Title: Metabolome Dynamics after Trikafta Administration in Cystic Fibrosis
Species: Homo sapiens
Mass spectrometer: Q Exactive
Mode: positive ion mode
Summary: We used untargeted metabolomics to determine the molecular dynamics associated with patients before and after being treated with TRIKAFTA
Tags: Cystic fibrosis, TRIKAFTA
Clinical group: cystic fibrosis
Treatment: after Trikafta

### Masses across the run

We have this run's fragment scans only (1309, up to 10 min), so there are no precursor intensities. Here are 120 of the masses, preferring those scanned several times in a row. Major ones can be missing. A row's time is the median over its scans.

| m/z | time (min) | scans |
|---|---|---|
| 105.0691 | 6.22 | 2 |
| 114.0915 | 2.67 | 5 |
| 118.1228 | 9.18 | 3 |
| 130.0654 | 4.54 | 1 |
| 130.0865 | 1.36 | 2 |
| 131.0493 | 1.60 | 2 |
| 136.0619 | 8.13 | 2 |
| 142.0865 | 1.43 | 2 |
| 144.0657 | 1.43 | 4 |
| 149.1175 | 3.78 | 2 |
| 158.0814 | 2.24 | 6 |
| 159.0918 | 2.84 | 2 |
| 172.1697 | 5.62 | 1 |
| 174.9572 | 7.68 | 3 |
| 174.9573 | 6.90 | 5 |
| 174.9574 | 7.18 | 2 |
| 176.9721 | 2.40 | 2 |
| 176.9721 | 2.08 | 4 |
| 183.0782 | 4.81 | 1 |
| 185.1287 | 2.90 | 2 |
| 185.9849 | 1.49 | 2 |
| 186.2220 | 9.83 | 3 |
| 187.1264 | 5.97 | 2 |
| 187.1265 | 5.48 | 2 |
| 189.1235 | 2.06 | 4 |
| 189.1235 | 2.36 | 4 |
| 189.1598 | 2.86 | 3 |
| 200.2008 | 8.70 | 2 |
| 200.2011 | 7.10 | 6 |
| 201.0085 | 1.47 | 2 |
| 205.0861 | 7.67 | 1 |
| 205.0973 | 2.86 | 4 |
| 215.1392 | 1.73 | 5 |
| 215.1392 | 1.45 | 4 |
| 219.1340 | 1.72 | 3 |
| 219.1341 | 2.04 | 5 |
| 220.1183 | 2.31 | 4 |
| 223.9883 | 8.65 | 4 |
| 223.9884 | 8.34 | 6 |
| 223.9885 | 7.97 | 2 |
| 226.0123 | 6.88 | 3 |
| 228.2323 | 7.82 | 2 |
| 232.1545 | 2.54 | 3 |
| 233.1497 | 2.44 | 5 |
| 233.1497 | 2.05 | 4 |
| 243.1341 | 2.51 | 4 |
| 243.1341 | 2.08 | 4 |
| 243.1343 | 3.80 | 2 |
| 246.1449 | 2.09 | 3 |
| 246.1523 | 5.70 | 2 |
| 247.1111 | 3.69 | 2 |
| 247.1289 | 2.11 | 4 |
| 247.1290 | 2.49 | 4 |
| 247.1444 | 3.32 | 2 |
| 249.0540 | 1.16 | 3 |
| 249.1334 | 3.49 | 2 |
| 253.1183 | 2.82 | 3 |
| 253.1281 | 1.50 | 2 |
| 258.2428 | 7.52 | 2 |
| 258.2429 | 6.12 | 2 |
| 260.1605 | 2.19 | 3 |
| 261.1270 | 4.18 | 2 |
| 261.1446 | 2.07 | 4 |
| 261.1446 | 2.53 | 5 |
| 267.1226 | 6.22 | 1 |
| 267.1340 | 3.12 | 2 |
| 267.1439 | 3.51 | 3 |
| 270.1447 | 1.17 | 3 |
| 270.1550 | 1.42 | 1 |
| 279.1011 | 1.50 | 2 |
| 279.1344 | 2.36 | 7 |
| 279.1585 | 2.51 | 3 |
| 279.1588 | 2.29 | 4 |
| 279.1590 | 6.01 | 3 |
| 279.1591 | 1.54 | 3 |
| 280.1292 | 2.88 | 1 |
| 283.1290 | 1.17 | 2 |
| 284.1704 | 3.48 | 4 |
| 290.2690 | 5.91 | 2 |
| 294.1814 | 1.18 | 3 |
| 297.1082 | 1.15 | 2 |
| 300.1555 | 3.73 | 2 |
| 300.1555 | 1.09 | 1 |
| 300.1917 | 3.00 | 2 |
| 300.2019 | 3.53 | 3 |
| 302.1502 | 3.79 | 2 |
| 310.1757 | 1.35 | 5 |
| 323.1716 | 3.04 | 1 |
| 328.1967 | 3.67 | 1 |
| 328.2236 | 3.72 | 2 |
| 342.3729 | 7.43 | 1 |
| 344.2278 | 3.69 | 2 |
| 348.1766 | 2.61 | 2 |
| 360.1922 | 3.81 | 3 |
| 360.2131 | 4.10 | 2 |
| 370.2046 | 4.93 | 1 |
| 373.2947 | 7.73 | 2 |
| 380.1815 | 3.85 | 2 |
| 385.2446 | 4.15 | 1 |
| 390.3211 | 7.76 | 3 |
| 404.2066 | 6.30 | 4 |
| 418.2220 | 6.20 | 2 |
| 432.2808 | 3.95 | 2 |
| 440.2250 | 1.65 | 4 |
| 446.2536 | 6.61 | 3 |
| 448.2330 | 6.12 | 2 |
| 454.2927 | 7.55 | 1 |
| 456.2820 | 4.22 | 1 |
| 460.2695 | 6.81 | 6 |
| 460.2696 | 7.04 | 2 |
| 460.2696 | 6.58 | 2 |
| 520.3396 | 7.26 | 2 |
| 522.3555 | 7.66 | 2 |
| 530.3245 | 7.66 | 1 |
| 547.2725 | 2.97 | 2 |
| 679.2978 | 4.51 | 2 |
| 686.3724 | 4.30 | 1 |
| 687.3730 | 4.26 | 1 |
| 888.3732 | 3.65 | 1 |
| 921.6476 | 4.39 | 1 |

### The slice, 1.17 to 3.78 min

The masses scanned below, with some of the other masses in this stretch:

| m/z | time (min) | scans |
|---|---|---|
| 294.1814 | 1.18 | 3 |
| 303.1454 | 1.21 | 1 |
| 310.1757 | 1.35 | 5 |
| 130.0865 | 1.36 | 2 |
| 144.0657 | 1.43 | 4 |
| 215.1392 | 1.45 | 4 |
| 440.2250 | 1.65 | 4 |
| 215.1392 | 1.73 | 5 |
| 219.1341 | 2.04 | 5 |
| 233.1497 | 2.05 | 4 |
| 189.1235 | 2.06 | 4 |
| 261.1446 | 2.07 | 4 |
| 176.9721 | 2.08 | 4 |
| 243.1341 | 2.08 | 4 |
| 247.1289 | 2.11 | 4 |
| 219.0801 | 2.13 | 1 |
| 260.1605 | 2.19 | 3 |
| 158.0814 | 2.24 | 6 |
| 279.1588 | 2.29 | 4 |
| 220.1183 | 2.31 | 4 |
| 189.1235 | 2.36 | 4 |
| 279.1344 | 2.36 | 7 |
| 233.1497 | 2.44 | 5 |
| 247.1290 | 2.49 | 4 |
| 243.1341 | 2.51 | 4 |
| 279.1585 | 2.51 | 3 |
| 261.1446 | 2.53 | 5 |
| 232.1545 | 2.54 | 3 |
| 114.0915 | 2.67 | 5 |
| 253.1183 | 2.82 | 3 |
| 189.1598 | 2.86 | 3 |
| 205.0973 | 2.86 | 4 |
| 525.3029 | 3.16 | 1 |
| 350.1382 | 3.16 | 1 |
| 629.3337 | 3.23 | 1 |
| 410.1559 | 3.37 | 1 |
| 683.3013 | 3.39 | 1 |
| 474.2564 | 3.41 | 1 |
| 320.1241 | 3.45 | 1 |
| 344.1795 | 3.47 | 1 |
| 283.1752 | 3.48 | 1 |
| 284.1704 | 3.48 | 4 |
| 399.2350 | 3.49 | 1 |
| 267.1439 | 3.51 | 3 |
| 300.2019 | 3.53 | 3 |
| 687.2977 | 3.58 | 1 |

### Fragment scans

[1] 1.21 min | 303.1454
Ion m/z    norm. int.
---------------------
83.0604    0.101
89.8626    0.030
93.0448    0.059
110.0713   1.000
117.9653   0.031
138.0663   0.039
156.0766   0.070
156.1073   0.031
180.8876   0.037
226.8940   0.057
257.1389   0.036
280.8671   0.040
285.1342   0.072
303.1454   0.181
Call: Ion C15H19N4O3+, likely [M+H]+ of C15H18N4O3; structure open. Class: Carboxylic acids and derivatives.
Candidates for C15H18N4O3 [M+H]+, with the chance of each: Histidinyl-Phenylalanine, NC(Cc1cnc[nH]1)C(=O)NC(Cc1ccccc1)C(=O)O (0.19); Phe-his, NC(Cc1ccccc1)C(=O)NC(Cc1cnc[nH]1)C(=O)O (0.04); something else (0.77)
Assigned peaks: 83.0604 C4H7N2+; 93.0448 C5H5N2+; 110.0713 C5H8N3+; 156.0766 C6H10N3O2+; 285.1342 C15H17N4O2+ (H2O lost); 303.1454 precursor

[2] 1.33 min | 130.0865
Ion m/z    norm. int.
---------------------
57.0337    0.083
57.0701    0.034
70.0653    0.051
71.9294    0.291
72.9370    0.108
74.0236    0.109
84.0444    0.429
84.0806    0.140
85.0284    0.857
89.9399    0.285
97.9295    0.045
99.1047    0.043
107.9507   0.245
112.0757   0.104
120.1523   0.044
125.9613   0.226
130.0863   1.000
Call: Ion formula C6H12NO2+; adduct and structure open.
Assigned peaks: 57.0337 C3H5O+ (C3H7NO lost); 70.0653 C4H8N+ (C2H4O2 lost); 74.0236 C2H4NO2+ (C4H8 lost); 84.0444 C4H6NO+ (C2H6O lost); 84.0806 C5H10N+ (CH2O2 lost); 85.0284 C4H5O2+ (C2H7N lost); 112.0757 C6H10NO+ (H2O lost); 130.0863 precursor

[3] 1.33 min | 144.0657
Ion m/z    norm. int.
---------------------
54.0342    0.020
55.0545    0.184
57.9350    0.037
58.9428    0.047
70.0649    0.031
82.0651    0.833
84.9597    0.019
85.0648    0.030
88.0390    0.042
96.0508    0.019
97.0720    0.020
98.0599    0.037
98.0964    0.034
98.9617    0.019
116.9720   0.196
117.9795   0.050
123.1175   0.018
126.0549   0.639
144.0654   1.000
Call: Ion C6H10NO3+, likely [M+H]+ of C6H9NO3; structure open.
Assigned peaks: 55.0545 C4H7+ (C2H3NO3 lost); 82.0651 C5H8N+ (CH2O3 lost); 88.0390 C3H6NO2+ (C3H4O lost); 98.0599 C5H8NO+ (CH2O2 lost); 126.0549 C6H8NO2+ (H2O lost); 144.0654 precursor

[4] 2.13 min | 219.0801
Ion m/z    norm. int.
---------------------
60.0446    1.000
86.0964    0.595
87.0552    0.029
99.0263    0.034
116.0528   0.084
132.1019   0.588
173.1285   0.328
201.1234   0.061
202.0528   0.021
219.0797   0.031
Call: Ion C8H15N2O3S+, likely [M+H]+ of C8H14N2O3S; structure open. Class: Carboxylic acids and derivatives.
Assigned peaks: 60.0446 C2H6NO+; 86.0964 C5H12N+; 116.0528 C5H10NS+; 132.1019 C6H14NO2+ (C2HNOS lost); 219.0797 precursor

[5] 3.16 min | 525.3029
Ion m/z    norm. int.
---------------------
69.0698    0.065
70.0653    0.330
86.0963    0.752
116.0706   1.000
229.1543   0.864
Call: Ion formula probably C24H41N6O7+. Another ion of the same compound would help confirm this.
Assigned peaks: 69.0698 C5H9+; 70.0653 C4H8N+; 86.0963 C5H12N+; 116.0706 C5H10NO2+; 229.1543 C11H21N2O3+

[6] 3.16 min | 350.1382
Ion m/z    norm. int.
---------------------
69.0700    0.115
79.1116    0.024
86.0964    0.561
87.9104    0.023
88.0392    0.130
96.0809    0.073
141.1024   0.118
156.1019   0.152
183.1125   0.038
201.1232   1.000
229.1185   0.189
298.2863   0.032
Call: Tentatively Asp-Ile-Cys, CCC(C)C(NC(=O)C(N)CC(=O)O)C(=O)NC(CS)C(=O)O or a related isomer (C13H23N3O6S, [M+H]+). Class: Polypeptides.
Assigned peaks: 69.0700 C5H9+; 86.0964 C5H12N+; 88.0392 C3H6NO2+; 96.0809 C6H10N+; 141.1024 C7H13N2O+; 156.1019 C8H14NO2+; 201.1232 C9H17N2O3+; 229.1185 C10H17N2O4+

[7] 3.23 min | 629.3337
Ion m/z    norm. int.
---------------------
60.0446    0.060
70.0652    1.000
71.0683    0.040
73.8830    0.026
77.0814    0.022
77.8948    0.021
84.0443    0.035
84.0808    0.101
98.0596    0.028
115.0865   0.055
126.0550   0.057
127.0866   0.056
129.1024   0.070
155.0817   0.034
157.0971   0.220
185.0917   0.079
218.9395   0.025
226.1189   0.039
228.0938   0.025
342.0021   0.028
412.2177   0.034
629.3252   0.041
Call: Low-mass fragments fit 157.0971 C7H13N2O2+, 129.1024 C6H13N2O+, 127.0866 C6H11N2O+, 126.0550 C6H8NO2+, 115.0865 C5H11N2O+, 84.0808 C5H10N+, 70.0652 C4H8N+, 60.0446 C2H6NO+. No formula scored well. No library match.

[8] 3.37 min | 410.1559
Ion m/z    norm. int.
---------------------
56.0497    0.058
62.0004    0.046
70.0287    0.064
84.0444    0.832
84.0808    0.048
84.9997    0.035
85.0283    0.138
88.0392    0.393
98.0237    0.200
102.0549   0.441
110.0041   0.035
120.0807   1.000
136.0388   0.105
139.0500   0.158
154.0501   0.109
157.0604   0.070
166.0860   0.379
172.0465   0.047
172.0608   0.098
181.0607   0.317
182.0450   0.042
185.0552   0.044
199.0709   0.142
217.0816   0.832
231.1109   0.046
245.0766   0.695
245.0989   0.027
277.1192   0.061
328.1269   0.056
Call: Tentatively Asp-Glu-Phe, NC(CC(=O)O)C(=O)NC(CCC(=O)O)C(=O)NC(Cc1ccccc1)C(=O)O or a related isomer (C18H23N3O8, [M+H]+).
Assigned peaks: 56.0497 C3H6N+; 70.0287 C3H4NO+; 84.0444 C4H6NO+; 84.0808 C5H10N+; 85.0283 C4H5O2+; 88.0392 C3H6NO2+; 98.0237 C4H4NO2+; 102.0549 C4H8NO2+; 120.0807 C8H10N+; 136.0388 C7H6NO2+; 139.0500 C6H7N2O2+; 154.0501 C7H8NO3+; 157.0604 C6H9N2O3+; 166.0860 C9H12NO2+; 172.0608 C7H10NO4+; 181.0607 C8H9N2O3+; 182.0450 C8H8NO4+; 185.0552 C7H9N2O4+; 199.0709 C8H11N2O4+; 217.0816 C8H13N2O5+; 245.0766 C9H13N2O6+; 277.1192 C14H17N2O4+

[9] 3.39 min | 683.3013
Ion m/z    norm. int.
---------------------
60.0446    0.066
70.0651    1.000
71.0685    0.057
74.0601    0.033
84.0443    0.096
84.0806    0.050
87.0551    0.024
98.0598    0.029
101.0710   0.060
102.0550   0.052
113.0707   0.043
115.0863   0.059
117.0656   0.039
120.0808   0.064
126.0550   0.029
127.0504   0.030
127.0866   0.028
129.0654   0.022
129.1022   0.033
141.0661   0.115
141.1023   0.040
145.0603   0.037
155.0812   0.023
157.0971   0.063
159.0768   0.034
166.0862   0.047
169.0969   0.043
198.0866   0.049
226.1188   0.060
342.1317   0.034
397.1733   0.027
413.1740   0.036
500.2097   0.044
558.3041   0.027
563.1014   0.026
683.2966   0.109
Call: Ion formula probably C28H43N8O12+.
Assigned peaks: 60.0446 C2H6NO+; 70.0651 C4H8N+; 84.0443 C4H6NO+; 84.0806 C5H10N+; 101.0710 C4H9N2O+; 102.0550 C4H8NO2+; 113.0707 C5H9N2O+; 115.0863 C5H11N2O+; 120.0808 C8H10N+; 141.0661 C6H9N2O2+; 157.0971 C7H13N2O2+; 166.0862 C9H12NO2+; 169.0969 C8H13N2O2+; 198.0866 C8H12N3O3+; 226.1188 C10H16N3O3+; 500.2097 C19H30N7O9+; 683.2966 precursor

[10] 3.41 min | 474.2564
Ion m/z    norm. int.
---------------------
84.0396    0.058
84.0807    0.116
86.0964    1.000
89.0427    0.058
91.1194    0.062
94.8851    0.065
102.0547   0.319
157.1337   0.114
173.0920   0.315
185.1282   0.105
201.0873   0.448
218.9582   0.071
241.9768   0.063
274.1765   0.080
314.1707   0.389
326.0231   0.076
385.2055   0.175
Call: Ion formula probably C20H36N5O8+.
Candidates for C20H35N5O8 [M+H]+, with the chance of each: CC(C)CC(N)C(=O)NC(C)C(=O)NC(CCC(=O)O)C(=O)NC(C)C(=O)NC(C)C(=O)O (in silico) (0.11); something else (0.89)
Assigned peaks: 84.0807 C5H10N+; 86.0964 C5H12N+; 102.0547 C4H8NO2+; 157.1337 C8H17N2O+; 173.0920 C7H13N2O3+; 185.1282 C9H17N2O2+; 201.0873 C8H13N2O4+; 274.1765 C12H24N3O4+; 314.1707 C14H24N3O5+

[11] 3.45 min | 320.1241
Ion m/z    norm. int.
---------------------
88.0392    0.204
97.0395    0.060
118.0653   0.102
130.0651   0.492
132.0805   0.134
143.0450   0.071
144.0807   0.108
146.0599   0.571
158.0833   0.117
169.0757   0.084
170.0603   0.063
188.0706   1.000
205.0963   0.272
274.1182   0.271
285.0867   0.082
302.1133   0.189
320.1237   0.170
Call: Tentatively aspartyltryptophan, NC(CC(=O)O)C(=O)NC(Cc1c[nH]c2ccccc12)C(=O)O or a related isomer (C15H17N3O5, [M+H]+). Class: Carboxylic acids and derivatives.
Assigned peaks: 88.0392 C3H6NO2+; 97.0395 C4H5N2O+; 118.0653 C8H8N+; 130.0651 C9H8N+; 132.0805 C9H10N+; 143.0450 C5H7N2O3+; 144.0807 C10H10N+; 146.0599 C9H8NO+; 158.0833 C10H10N2+•; 169.0757 C11H9N2+; 170.0603 C11H8NO+; 188.0706 C11H10NO2+; 205.0963 C11H13N2O2+; 274.1182 C14H16N3O3+ (CH2O2 lost); 285.0867 C15H13N2O4+ (H2O + NH3 lost); 302.1133 C15H16N3O4+ (H2O lost); 320.1237 precursor

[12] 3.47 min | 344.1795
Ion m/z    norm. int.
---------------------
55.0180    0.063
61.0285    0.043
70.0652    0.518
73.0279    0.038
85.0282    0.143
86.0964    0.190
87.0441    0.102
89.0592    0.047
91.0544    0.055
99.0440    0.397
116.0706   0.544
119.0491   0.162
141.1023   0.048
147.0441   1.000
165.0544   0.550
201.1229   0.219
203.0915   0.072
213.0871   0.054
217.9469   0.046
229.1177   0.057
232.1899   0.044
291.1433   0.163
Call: Low-mass fragments fit 116.0706 C5H10NO2+, 99.0440 C5H7O2+, 91.0544 C7H7+, 87.0441 C4H7O2+, 86.0964 C5H12N+, 85.0282 C4H5O2+, 70.0652 C4H8N+, 55.0180 C3H3O+. No formula scored well. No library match.

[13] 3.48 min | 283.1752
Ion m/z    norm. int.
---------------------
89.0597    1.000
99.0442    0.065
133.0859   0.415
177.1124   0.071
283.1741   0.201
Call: C12H26O7, seen as [M+H]+; assigned to Hexaethylene glycol, OCCOCCOCCOCCOCCOCCO.
Candidates for C12H26O7 [M+H]+, with the chance of each: Hexaethylene glycol, OCCOCCOCCOCCOCCOCCO (0.93); something else (0.07)
Assigned peaks: 89.0597 C4H9O2+ (piece *CCOCCO); 99.0442 C5H7O2+; 133.0859 C6H13O3+ (piece *CCOCCOCCO); 177.1124 C8H17O4+ (piece *CCOCCOCCOCCO); 283.1741 precursor

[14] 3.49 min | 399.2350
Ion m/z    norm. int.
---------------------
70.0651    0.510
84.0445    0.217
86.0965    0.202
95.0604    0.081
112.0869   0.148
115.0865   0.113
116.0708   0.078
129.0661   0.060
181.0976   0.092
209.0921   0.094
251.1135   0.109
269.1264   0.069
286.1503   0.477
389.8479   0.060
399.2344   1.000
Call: Tentatively Pyroglutamylisoleucylarginine, CCC(C)C(NC(=O)C1CCC(=O)N1)C(=O)NC(CCCN=C(N)N)C(=O)O or a related isomer (C17H30N6O5, [M+H]+).
Assigned peaks: 70.0651 C4H8N+; 84.0445 C4H6NO+; 86.0965 C5H12N+; 95.0604 C5H7N2+; 112.0869 C5H10N3+; 115.0865 C5H11N2O+; 116.0708 C5H10NO2+; 129.0661 C5H9N2O2+; 181.0976 C9H13N2O2+; 209.0921 C10H13N2O3+; 251.1135 C11H15N4O3+; 286.1503 C11H20N5O4+; 399.2344 precursor

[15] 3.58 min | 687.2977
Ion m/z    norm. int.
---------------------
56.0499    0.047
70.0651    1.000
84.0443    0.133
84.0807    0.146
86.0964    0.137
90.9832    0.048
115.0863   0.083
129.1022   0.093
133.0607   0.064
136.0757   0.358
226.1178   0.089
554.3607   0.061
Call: Ion C32H43N6O11+, likely [M+H]+ of C32H42N6O11; structure open. A better scan would help confirm this.
Assigned peaks: 56.0499 C3H6N+; 70.0651 C4H8N+; 84.0443 C4H6NO+; 84.0807 C5H10N+; 86.0964 C5H12N+; 115.0863 C5H11N2O+; 129.1022 C6H13N2O+; 133.0607 C4H9N2O3+; 136.0757 C8H10NO+; 226.1178 C10H16N3O3+

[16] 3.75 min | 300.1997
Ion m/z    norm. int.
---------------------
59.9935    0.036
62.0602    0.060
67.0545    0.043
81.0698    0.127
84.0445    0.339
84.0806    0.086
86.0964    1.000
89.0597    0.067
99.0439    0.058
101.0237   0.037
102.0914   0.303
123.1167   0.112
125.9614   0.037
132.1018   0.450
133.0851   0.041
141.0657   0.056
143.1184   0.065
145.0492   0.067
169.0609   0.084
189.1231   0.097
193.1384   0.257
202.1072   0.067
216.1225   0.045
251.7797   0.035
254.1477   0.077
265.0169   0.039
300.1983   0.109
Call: This mass peaks at the same time as that of scan 13, and the two masses fit one molecule, C12H26O7, as [M+H]+ there and [M+NH4]+ here. Going by this scan only: Low-mass fragments fit 132.1018 C6H14NO2+, 123.1167 C9H15+, 102.0914 C5H12NO+, 99.0439 C5H7O2+, 89.0597 C4H9O2+, 86.0964 C5H12N+, 84.0806 C5H10N+, 84.0445 C4H6NO+, 81.0698 C6H9+, 62.0602 C2H8NO+. Formula candidates: C16H30NO2S+, score 0.12. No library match.

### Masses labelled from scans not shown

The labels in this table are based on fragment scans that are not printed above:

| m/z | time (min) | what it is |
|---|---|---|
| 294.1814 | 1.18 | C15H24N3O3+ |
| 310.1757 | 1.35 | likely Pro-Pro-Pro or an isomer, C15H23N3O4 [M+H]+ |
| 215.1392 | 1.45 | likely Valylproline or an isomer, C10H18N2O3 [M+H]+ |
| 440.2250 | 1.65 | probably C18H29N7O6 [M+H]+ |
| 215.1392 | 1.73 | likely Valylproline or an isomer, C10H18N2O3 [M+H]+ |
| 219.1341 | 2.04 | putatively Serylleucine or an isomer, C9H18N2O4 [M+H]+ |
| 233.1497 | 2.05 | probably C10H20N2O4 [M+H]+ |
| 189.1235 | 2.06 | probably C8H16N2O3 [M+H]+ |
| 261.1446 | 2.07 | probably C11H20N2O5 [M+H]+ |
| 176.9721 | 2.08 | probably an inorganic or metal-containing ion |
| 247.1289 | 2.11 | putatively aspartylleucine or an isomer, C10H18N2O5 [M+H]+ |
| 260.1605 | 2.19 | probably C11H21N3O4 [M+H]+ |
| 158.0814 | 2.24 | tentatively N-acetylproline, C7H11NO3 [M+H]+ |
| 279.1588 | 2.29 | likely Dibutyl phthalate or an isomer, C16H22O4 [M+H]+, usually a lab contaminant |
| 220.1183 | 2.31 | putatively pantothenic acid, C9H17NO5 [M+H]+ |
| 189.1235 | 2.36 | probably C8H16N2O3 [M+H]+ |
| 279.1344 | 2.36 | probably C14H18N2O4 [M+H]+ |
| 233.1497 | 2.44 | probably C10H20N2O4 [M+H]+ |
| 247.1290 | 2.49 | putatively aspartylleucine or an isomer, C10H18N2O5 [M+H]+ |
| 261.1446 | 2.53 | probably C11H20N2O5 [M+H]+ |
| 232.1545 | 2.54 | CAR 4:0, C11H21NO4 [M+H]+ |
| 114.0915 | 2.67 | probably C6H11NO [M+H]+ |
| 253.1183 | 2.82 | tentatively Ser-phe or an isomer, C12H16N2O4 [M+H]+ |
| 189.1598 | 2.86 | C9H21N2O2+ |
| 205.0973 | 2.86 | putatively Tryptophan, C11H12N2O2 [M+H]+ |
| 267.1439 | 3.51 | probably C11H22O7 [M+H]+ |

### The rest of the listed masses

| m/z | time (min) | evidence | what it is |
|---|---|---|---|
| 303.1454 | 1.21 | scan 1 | probably C15H18N4O3 [M+H]+ |
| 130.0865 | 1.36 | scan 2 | C6H12NO2+ |
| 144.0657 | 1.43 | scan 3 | probably C6H9NO3 [M+H]+ |
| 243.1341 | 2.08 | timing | probably [M+H-H2O]+ of the molecule that gives 261.1446 (C11H20N2O5) |
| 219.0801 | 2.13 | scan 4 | probably C8H14N2O3S [M+H]+ |
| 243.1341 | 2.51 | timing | probably [M+H-H2O]+ of the molecule that gives 261.1446 (C11H20N2O5) |
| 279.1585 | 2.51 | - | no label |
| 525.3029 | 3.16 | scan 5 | tentatively C24H41N6O7+ |
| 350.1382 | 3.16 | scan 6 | tentatively Asp-Ile-Cys or an isomer, C13H23N3O6S [M+H]+ |
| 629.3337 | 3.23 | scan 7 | no label |
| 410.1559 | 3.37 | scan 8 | tentatively Asp-Glu-Phe or an isomer, C18H23N3O8 [M+H]+ |
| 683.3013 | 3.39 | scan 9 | tentatively C28H43N8O12+ |
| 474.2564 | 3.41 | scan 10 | tentatively C20H36N5O8+ |
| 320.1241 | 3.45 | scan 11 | tentatively aspartyltryptophan or an isomer, C15H17N3O5 [M+H]+ |
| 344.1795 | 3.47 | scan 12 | no label |
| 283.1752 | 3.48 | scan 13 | Hexaethylene glycol, C12H26O7 [M+H]+, usually a lab contaminant |
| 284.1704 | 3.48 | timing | probably [M+NH4]+ of the molecule that gives 267.1439 (C11H22O7) |
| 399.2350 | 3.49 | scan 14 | tentatively Pyroglutamylisoleucylarginine or an isomer, C17H30N6O5 [M+H]+ |
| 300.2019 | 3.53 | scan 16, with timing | probably [M+NH4]+ of the molecule that gives 283.1752 (Hexaethylene glycol), usually a lab contaminant |
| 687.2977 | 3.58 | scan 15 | probably C32H42N6O11 [M+H]+ |

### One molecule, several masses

- At 2.07 min, 2 masses probably come from one molecule, C11H20N2O5: 261.1446 [M+H]+ and 243.1341 [M+H-H2O]+.
- At 2.53 min, 2 masses probably come from one molecule, C11H20N2O5: 261.1446 [M+H]+ and 243.1341 [M+H-H2O]+.
- At 3.48 min, 2 masses probably come from one molecule, Hexaethylene glycol (C12H26O7), usually a lab contaminant: 283.1752 [M+H]+ and 300.2019 [M+NH4]+.
- At 3.51 min, 2 masses probably come from one molecule, C11H22O7: 267.1439 [M+H]+ and 284.1704 [M+NH4]+.